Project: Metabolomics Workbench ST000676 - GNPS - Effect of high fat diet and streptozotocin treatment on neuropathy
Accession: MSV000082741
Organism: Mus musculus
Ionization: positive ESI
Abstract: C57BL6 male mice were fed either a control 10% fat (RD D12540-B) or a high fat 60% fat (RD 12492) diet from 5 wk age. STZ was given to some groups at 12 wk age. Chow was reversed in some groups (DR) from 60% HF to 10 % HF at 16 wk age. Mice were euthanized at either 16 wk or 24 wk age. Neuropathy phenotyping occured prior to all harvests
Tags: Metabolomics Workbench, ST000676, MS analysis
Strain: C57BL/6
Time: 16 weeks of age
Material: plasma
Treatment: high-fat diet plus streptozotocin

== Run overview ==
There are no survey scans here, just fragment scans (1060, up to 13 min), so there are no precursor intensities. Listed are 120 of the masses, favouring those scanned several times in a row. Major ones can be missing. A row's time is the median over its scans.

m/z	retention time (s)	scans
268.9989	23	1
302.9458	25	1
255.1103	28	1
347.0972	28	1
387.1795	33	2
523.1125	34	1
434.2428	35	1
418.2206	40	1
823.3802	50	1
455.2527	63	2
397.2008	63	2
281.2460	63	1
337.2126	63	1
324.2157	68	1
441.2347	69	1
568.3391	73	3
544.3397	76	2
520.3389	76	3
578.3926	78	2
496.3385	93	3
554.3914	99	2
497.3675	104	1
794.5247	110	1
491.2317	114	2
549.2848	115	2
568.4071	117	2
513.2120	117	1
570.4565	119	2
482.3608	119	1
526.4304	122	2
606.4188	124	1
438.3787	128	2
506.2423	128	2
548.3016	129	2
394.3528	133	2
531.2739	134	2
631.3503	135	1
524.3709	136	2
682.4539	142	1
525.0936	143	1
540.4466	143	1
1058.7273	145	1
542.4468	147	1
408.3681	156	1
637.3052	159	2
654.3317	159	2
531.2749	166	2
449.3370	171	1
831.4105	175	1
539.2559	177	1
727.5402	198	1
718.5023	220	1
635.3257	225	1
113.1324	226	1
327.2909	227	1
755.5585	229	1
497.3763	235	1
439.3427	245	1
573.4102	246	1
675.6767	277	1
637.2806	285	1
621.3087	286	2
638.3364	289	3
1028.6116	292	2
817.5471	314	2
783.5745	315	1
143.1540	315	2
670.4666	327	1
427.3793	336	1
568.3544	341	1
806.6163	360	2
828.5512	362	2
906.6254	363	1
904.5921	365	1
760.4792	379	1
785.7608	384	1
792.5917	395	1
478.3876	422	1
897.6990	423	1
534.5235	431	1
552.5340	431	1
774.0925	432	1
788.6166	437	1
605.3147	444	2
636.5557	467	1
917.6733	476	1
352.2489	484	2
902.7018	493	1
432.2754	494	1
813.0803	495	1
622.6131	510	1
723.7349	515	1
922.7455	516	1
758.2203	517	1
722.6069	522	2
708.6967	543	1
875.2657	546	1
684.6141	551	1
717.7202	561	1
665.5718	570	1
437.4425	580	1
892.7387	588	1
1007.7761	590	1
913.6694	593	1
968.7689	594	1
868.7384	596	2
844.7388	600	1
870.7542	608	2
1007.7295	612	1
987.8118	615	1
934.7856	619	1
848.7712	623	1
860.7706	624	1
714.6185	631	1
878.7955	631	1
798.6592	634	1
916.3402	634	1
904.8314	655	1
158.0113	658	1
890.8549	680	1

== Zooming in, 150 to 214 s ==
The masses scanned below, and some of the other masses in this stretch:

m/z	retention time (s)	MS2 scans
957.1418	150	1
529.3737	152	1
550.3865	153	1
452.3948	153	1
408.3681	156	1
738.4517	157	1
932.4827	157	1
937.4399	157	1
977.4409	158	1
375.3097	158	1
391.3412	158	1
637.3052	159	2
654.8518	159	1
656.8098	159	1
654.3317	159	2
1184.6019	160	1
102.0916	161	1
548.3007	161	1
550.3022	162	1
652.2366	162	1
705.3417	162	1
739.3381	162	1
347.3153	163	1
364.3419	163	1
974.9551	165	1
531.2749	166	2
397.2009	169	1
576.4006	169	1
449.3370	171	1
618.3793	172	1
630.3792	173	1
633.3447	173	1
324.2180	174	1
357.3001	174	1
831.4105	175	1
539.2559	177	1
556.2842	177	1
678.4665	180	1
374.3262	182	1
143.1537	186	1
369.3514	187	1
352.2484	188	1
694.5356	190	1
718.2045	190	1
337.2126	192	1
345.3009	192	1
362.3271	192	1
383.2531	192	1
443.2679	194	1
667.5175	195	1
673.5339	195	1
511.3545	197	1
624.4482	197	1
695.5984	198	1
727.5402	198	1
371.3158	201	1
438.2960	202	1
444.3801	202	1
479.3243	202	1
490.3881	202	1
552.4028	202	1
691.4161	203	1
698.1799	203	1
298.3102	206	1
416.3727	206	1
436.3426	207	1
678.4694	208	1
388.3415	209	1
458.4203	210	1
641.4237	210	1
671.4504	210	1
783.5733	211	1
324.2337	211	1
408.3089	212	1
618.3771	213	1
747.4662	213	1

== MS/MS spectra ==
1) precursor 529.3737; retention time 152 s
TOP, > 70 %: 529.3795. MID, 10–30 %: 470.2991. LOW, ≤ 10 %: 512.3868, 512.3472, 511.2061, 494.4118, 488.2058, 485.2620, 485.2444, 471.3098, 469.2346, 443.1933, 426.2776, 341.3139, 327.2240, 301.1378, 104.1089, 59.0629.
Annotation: Mass differences fit C3H9N to 470.2991. Candidate ion formulas, none certain: C28H50N4NaO4+ 0.09.

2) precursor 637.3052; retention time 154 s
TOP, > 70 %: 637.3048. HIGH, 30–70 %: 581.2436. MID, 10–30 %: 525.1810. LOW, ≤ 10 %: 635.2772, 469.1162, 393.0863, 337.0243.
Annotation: Tentative composition C33H51O8P2+. Another ion of the same compound would help confirm this.
Peak formulas, by exact mass:
393.0863 C15H23O8P2+
469.1162 C21H27O8P2+ (C12H24 lost)
525.1810 C25H35O8P2+ (C8H16 lost)
581.2436 C29H43O8P2+ (C4H8 lost)
637.3048 precursor

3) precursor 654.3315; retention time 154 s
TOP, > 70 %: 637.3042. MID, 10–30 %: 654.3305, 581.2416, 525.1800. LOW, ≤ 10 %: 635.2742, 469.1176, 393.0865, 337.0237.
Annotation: Tentatively CC(C)(C)c1ccc(OP2(=O)OCC3(CO2)COP(=O)(Oc2ccc(C(C)(C)C)cc2C(C)(C)C)OC3)c(C(C)(C)C)c1 (C33H50O8P2, [M+NH4]+).
Peak formulas, by exact mass:
393.0865 C15H23O8P2+
525.1800 C25H35O8P2+ (C8H19N lost)
581.2416 C29H43O8P2+ (C4H11N lost)
637.3042 C33H51O8P2+ (NH3 lost)
654.3305 precursor
Structure candidates for C33H50O8P2 [M+NH4]+, most likely first:
CC(C)(C)c1ccc(OP2(=O)OCC3(CO2)COP(=O)(Oc2ccc(C(C)(C)C)cc2C(C)(C)C)OC3)c(C(C)(C)C)c1: 0.63
not listed: 0.37

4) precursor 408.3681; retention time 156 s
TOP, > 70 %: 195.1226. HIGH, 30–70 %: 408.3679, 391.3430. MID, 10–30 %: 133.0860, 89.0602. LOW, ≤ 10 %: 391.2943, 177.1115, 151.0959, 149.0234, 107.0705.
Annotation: Tentatively 2-[2-[2-(2-tetradecoxyethoxy)ethoxy]ethoxy]ethanol, CCCCCCCCCCCCCCOCCOCCOCCOCCO or a related isomer (C22H46O5, [M+NH4]+).
Peak formulas, by exact mass:
195.1226 C8H19O5+
391.3430 C22H47O5+ (NH3 lost)
408.3679 precursor

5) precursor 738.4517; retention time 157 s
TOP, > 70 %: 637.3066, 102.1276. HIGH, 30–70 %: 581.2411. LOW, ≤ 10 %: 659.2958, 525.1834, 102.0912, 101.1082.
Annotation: By mass alone: 102.1276 C6H16N+, 101.1082 C5H13N2+.

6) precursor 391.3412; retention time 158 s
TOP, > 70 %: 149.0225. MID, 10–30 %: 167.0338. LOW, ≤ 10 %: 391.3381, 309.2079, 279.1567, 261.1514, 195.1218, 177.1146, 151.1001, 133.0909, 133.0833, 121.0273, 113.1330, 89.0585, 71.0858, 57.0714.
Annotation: Elutes with scan 4, and together they fit one molecule, C22H46O5, as [M+NH4]+ there and [M+H]+ here. That would make the ion C22H47O5+.

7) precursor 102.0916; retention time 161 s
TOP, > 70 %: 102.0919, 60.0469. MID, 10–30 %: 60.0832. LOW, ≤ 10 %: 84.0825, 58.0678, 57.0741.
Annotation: Tentative composition C5H12NO+.

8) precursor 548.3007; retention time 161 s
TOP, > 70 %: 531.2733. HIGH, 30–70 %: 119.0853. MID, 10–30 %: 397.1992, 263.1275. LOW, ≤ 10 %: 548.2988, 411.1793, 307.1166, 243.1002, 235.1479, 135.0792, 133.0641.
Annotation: Likely formula C33H38O6 ([M+NH4]+, ion C33H42NO6+).
Peak formulas, by exact mass:
119.0853 C9H11+
133.0641 C9H9O+
263.1275 C15H19O4+
397.1992 C24H29O5+ (C9H13NO lost)
411.1793 C24H27O6+ (C9H15N lost)
531.2733 C33H39O6+ (NH3 lost)
548.2988 precursor

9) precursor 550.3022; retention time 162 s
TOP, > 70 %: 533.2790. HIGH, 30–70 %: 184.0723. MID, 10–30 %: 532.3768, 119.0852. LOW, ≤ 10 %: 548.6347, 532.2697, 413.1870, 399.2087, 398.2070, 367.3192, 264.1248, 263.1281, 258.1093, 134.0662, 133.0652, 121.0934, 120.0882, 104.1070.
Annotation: By mass alone: 119.0852 C9H11+, 104.1070 C5H14NO+. Candidate ion formulas, none certain: C29H45ClN3O5+ 0.11.

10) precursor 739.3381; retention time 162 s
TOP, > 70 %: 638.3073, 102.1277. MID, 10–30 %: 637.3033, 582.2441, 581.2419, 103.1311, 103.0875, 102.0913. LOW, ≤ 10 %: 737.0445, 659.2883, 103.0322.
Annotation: By mass alone: 103.0875 C4H11N2O+, 102.1277 C6H16N+.

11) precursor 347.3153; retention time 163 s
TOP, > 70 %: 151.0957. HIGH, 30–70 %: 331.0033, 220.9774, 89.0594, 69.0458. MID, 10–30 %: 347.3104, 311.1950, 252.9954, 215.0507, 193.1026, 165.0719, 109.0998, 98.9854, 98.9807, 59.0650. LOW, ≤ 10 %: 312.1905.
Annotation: Composition C20H43O4+; not identified further. A better scan would help confirm this.

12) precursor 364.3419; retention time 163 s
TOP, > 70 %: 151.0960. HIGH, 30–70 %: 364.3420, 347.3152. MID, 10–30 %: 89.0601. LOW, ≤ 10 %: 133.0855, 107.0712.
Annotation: [M+NH4]+ of C20H42O4; probably 2-[2-(2-tetradecoxyethoxy)ethoxy]ethanol, CCCCCCCCCCCCCCOCCOCCOCCO or a near isomer.
Peak formulas, by exact mass:
151.0960 C6H15O4+
347.3152 C20H43O4+ (NH3 lost)
364.3420 precursor

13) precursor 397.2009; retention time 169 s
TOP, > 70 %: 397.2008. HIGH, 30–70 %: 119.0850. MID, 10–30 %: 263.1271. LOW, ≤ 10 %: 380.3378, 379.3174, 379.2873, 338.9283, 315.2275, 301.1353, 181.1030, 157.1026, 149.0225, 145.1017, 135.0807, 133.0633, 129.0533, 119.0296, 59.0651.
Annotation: Tentative composition C24H29O5+. The call may need more than this one scan.
Peak formulas, by exact mass:
119.0850 C9H11+
135.0807 C9H11O+
145.1017 C11H13+
149.0225 C8H5O3+
263.1271 C15H19O4+ (C9H10O lost)
397.2008 precursor

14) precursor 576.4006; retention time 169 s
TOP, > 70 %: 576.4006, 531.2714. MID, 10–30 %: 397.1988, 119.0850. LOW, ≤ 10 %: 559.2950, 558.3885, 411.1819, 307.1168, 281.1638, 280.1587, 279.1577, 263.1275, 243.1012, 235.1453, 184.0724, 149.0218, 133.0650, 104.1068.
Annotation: Tentative composition C30H59NO7P+.

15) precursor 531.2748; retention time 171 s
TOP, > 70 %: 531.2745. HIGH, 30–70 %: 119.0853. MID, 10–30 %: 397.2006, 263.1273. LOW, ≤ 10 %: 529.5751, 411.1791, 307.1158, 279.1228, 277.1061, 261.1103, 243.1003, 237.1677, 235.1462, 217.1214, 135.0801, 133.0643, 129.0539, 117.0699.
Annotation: Appears at about the same time as scan 8, and together they fit one molecule, C33H38O6, as [M+NH4]+ there and [M+H]+ here. That would make the ion C33H39O6+.
Peak formulas, by exact mass:
119.0853 C9H11+
133.0643 C9H9O+
235.1462 C18H19+
263.1273 C15H19O4+
307.1158 C16H19O6+
397.2006 C24H29O5+ (C9H10O lost)
411.1791 C24H27O6+ (C9H12 lost)
531.2745 precursor

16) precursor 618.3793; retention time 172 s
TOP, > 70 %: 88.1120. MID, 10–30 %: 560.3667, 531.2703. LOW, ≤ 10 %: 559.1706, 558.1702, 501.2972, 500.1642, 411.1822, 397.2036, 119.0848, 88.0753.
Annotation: By mass alone: 119.0848 C9H11+, 88.1120 C5H14N+.

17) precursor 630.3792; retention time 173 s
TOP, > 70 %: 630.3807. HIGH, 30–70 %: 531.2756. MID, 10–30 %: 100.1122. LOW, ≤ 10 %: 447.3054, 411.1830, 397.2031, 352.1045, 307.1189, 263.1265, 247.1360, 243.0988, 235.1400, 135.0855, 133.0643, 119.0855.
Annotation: By mass alone: 119.0855 C9H11+, 100.1122 C6H14N+.

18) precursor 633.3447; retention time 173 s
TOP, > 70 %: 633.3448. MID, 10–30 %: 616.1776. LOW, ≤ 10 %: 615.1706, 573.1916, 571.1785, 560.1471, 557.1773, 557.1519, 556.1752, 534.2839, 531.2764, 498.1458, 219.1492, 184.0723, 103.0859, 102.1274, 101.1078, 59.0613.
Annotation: By mass alone: 103.0859 C4H11N2O+, 102.1274 C6H16N+, 59.0613 C2H7N2+.

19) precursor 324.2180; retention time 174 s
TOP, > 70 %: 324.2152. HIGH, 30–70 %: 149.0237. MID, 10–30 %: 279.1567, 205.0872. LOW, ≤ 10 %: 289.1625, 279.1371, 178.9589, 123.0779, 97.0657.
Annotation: Tentative composition C18H30NO4+. A better scan would help confirm this.
Peak formulas, by exact mass:
97.0657 C6H9O+
149.0237 C8H5O3+
279.1567 C16H23O4+ (C2H7N lost)
324.2152 precursor

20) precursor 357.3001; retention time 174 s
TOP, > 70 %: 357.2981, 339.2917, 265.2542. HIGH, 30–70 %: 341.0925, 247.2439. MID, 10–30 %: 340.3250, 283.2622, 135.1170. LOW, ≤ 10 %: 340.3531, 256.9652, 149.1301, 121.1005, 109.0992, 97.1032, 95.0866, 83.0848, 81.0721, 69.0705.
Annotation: Composition C21H41O4+; not identified further. A better scan would help confirm this.

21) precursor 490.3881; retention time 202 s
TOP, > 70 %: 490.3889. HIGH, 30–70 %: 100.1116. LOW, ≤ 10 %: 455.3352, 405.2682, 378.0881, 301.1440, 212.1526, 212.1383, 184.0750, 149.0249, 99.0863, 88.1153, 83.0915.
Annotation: Tentative composition C30H52NO4+.
Peak formulas, by exact mass:
100.1116 C6H14N+
490.3889 precursor

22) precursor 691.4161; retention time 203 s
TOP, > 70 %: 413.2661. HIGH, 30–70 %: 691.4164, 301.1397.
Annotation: Composition C40H60NaO8+; not identified further. A better scan would help confirm this.
Peak formulas, by exact mass:
301.1397 C16H22NaO4+
691.4164 precursor

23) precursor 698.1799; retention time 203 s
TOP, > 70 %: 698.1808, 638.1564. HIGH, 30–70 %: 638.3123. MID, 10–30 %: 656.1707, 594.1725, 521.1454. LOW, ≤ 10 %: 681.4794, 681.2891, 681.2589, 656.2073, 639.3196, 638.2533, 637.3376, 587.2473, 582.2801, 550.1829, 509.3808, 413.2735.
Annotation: Mass differences fit C2H2O to 656.1707, C2H4O2 to 638.1564.

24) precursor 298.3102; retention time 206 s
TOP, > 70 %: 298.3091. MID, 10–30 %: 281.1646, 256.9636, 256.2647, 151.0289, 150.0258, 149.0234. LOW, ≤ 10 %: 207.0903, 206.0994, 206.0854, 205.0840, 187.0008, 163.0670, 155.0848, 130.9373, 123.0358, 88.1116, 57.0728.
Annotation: By mass alone: 88.1116 C5H14N+.

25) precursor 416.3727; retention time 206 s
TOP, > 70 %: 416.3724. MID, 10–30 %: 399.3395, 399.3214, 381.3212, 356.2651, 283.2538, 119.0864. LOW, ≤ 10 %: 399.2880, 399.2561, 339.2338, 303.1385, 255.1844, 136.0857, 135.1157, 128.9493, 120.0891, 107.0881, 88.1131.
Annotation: Composition C24H50NO4+; not identified further. A better scan would help confirm this.

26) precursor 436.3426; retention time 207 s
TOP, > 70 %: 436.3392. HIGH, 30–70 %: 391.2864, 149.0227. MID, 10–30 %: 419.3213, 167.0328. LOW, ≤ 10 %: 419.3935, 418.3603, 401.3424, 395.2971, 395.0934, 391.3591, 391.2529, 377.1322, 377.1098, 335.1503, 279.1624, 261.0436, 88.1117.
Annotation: Tentative composition C26H46NO4+. A better scan would help confirm this.
Peak formulas, by exact mass:
149.0227 C8H5O3+
167.0328 C8H7O4+
391.2864 C24H39O4+ (C2H7N lost)
436.3392 precursor
Structure candidates for C26H42O4 [M+NH4]+, most likely first:
Diisononyl phthalate, CC(C)CCCCCCOC(=O)c1ccccc1C(=O)OCCCCCCC(C)C: 0.28
Dinonyl phthalate, CCCCCCCCCOC(=O)c1ccccc1C(=O)OCCCCCCCCC: 0.07
2-octadecoxycarbonylbenzoic acid, CCCCCCCCCCCCCCCCCCOC(=O)c1ccccc1C(=O)O: 0.07
Octyl decyl phthalate, CCCCCCCCCCOC(=O)c1ccccc1C(=O)OCCCCCCCC: 0.05
not listed: 0.53

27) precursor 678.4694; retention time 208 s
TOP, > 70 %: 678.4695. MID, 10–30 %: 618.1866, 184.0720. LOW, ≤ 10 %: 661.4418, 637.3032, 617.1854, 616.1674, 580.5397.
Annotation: A weak lead: PC 27:1;O, C35H68NO9P, [M+H]+.
Peak formulas, by exact mass:
184.0720 C5H15NO4P+
661.4418 C35H66O9P+ (NH3 lost)
678.4695 precursor

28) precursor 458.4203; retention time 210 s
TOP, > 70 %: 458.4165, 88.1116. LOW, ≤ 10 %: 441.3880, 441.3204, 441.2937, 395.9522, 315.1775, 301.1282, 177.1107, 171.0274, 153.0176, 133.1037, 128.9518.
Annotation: By mass alone: 88.1116 C5H14N+. Candidate ion formulas, none certain: C27H56NO4+ 0.71.

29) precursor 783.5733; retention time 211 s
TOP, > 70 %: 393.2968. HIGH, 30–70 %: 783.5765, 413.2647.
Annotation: Likely formula C46H80O8 ([M+Na]+, ion C46H80NaO8+).
Peak formulas, by exact mass:
413.2647 C24H38NaO4+
783.5765 precursor

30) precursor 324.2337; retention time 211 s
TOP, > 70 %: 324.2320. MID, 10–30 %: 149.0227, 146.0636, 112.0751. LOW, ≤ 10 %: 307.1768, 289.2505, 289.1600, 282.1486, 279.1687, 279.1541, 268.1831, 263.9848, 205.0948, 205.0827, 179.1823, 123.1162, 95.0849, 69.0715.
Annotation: By mass alone: 123.1162 C9H15+, 95.0849 C7H11+.

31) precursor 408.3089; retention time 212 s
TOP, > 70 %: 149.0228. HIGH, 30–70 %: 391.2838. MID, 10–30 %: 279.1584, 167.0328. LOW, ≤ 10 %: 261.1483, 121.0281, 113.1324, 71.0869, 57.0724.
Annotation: Likely formula C24H38O4 ([M+NH4]+, ion C24H42NO4+).
Peak formulas, by exact mass:
149.0228 C8H5O3+
167.0328 C8H7O4+
279.1584 C16H23O4+ (C8H19N lost)
391.2838 C24H39O4+ (NH3 lost)

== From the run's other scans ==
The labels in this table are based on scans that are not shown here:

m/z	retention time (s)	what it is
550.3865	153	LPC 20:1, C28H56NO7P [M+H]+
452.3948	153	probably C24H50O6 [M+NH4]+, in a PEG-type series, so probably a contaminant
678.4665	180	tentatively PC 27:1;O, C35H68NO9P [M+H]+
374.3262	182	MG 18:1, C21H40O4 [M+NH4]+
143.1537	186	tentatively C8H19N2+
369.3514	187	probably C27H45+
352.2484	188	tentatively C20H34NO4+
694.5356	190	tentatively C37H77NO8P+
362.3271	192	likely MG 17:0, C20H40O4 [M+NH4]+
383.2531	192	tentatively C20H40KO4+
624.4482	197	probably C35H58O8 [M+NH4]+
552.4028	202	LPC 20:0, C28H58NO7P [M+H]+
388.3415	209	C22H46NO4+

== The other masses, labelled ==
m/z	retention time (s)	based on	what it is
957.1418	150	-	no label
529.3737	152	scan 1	no label
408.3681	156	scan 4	tentatively 2-[2-[2-(2-tetradecoxyethoxy)ethoxy]ethoxy]ethanol or an isomer, C22H46O5 [M+NH4]+, usually a lab contaminant
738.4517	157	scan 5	no label
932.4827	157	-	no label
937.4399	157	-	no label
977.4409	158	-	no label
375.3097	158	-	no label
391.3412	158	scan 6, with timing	probably [M+H]+ of the molecule that gives 408.3681 (C22H46O5), usually a lab contaminant
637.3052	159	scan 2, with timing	probably [M+H]+ of the molecule that gives 654.3317 (C33H50O8P2), usually a lab contaminant
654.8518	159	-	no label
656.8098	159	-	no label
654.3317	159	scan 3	tentatively CC(C)(C)c1ccc(OP2(=O)OCC3(CO2)COP(=O)(Oc2ccc(C(C)(C)C)cc2C(C)(C)C)OC3)c(C(C)(C)C)c1, C33H50O8P2 [M+NH4]+, usually a lab contaminant
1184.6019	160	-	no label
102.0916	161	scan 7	tentatively C5H12NO+
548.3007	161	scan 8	probably C33H38O6 [M+NH4]+
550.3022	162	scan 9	no label
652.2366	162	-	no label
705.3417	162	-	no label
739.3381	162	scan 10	no label
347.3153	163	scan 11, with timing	probably [M+H]+ of the molecule that gives 364.3419 (likely 2-[2-(2-tetradecoxyethoxy)ethoxy]ethanol or an isomer), usually a lab contaminant
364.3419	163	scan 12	likely 2-[2-(2-tetradecoxyethoxy)ethoxy]ethanol or an isomer, C20H42O4 [M+NH4]+, usually a lab contaminant
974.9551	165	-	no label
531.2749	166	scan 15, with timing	probably [M+H]+ of the molecule that gives 548.3007 (C33H38O6)
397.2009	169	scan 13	tentatively C24H29O5+
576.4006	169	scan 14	tentatively C30H59NO7P+
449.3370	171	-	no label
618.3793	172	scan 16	no label
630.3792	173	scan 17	no label
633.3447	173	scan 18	no label
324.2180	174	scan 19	tentatively C18H30NO4+
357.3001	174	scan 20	probably C21H41O4+
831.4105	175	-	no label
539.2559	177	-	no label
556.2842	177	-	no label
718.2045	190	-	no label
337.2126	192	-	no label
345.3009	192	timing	probably [M+H]+ of the molecule that gives 362.3271 (likely MG 17:0)
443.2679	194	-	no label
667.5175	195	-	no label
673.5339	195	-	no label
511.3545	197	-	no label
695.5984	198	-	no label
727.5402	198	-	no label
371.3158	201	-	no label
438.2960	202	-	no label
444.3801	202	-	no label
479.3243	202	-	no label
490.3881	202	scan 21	tentatively C30H52NO4+
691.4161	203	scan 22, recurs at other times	probably C40H60NaO8+ (perhaps background, or a peak's tail)
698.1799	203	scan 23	no label
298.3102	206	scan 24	no label
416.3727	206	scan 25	probably C24H50NO4+
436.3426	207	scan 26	tentatively C26H46NO4+
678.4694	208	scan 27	tentatively PC 27:1;O, C35H68NO9P [M+H]+
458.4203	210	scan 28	no label
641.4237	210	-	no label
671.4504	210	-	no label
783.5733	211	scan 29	probably C46H80O8 [M+Na]+
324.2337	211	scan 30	no label
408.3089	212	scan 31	probably C24H38O4 [M+NH4]+
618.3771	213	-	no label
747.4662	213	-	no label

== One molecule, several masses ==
- At 156 s, 2 masses probably come from one molecule, tentatively 2-[2-[2-(2-tetradecoxyethoxy)ethoxy]ethoxy]ethanol or an isomer (C22H46O5), usually a lab contaminant: 408.3681 [M+NH4]+ and 391.3412 [M+H]+.
- At 159 s, 2 masses probably come from one molecule, tentatively CC(C)(C)c1ccc(OP2(=O)OCC3(CO2)COP(=O)(Oc2ccc(C(C)(C)C)cc2C(C)(C)C)OC3)c(C(C)(C)C)c1 (C33H50O8P2), usually a lab contaminant: 654.3317 [M+NH4]+ and 637.3052 [M+H]+.
- At 161 s, 2 masses probably come from one molecule, C33H38O6: 548.3007 [M+NH4]+ and 531.2749 [M+H]+.
- At 163 s, 2 masses probably come from one molecule, likely 2-[2-(2-tetradecoxyethoxy)ethoxy]ethanol or an isomer (C20H42O4), usually a lab contaminant: 364.3419 [M+NH4]+ and 347.3153 [M+H]+.
- At 192 s, 2 masses probably come from one molecule, likely MG 17:0 (C20H40O4): 362.3271 [M+NH4]+ and 345.3009 [M+H]+.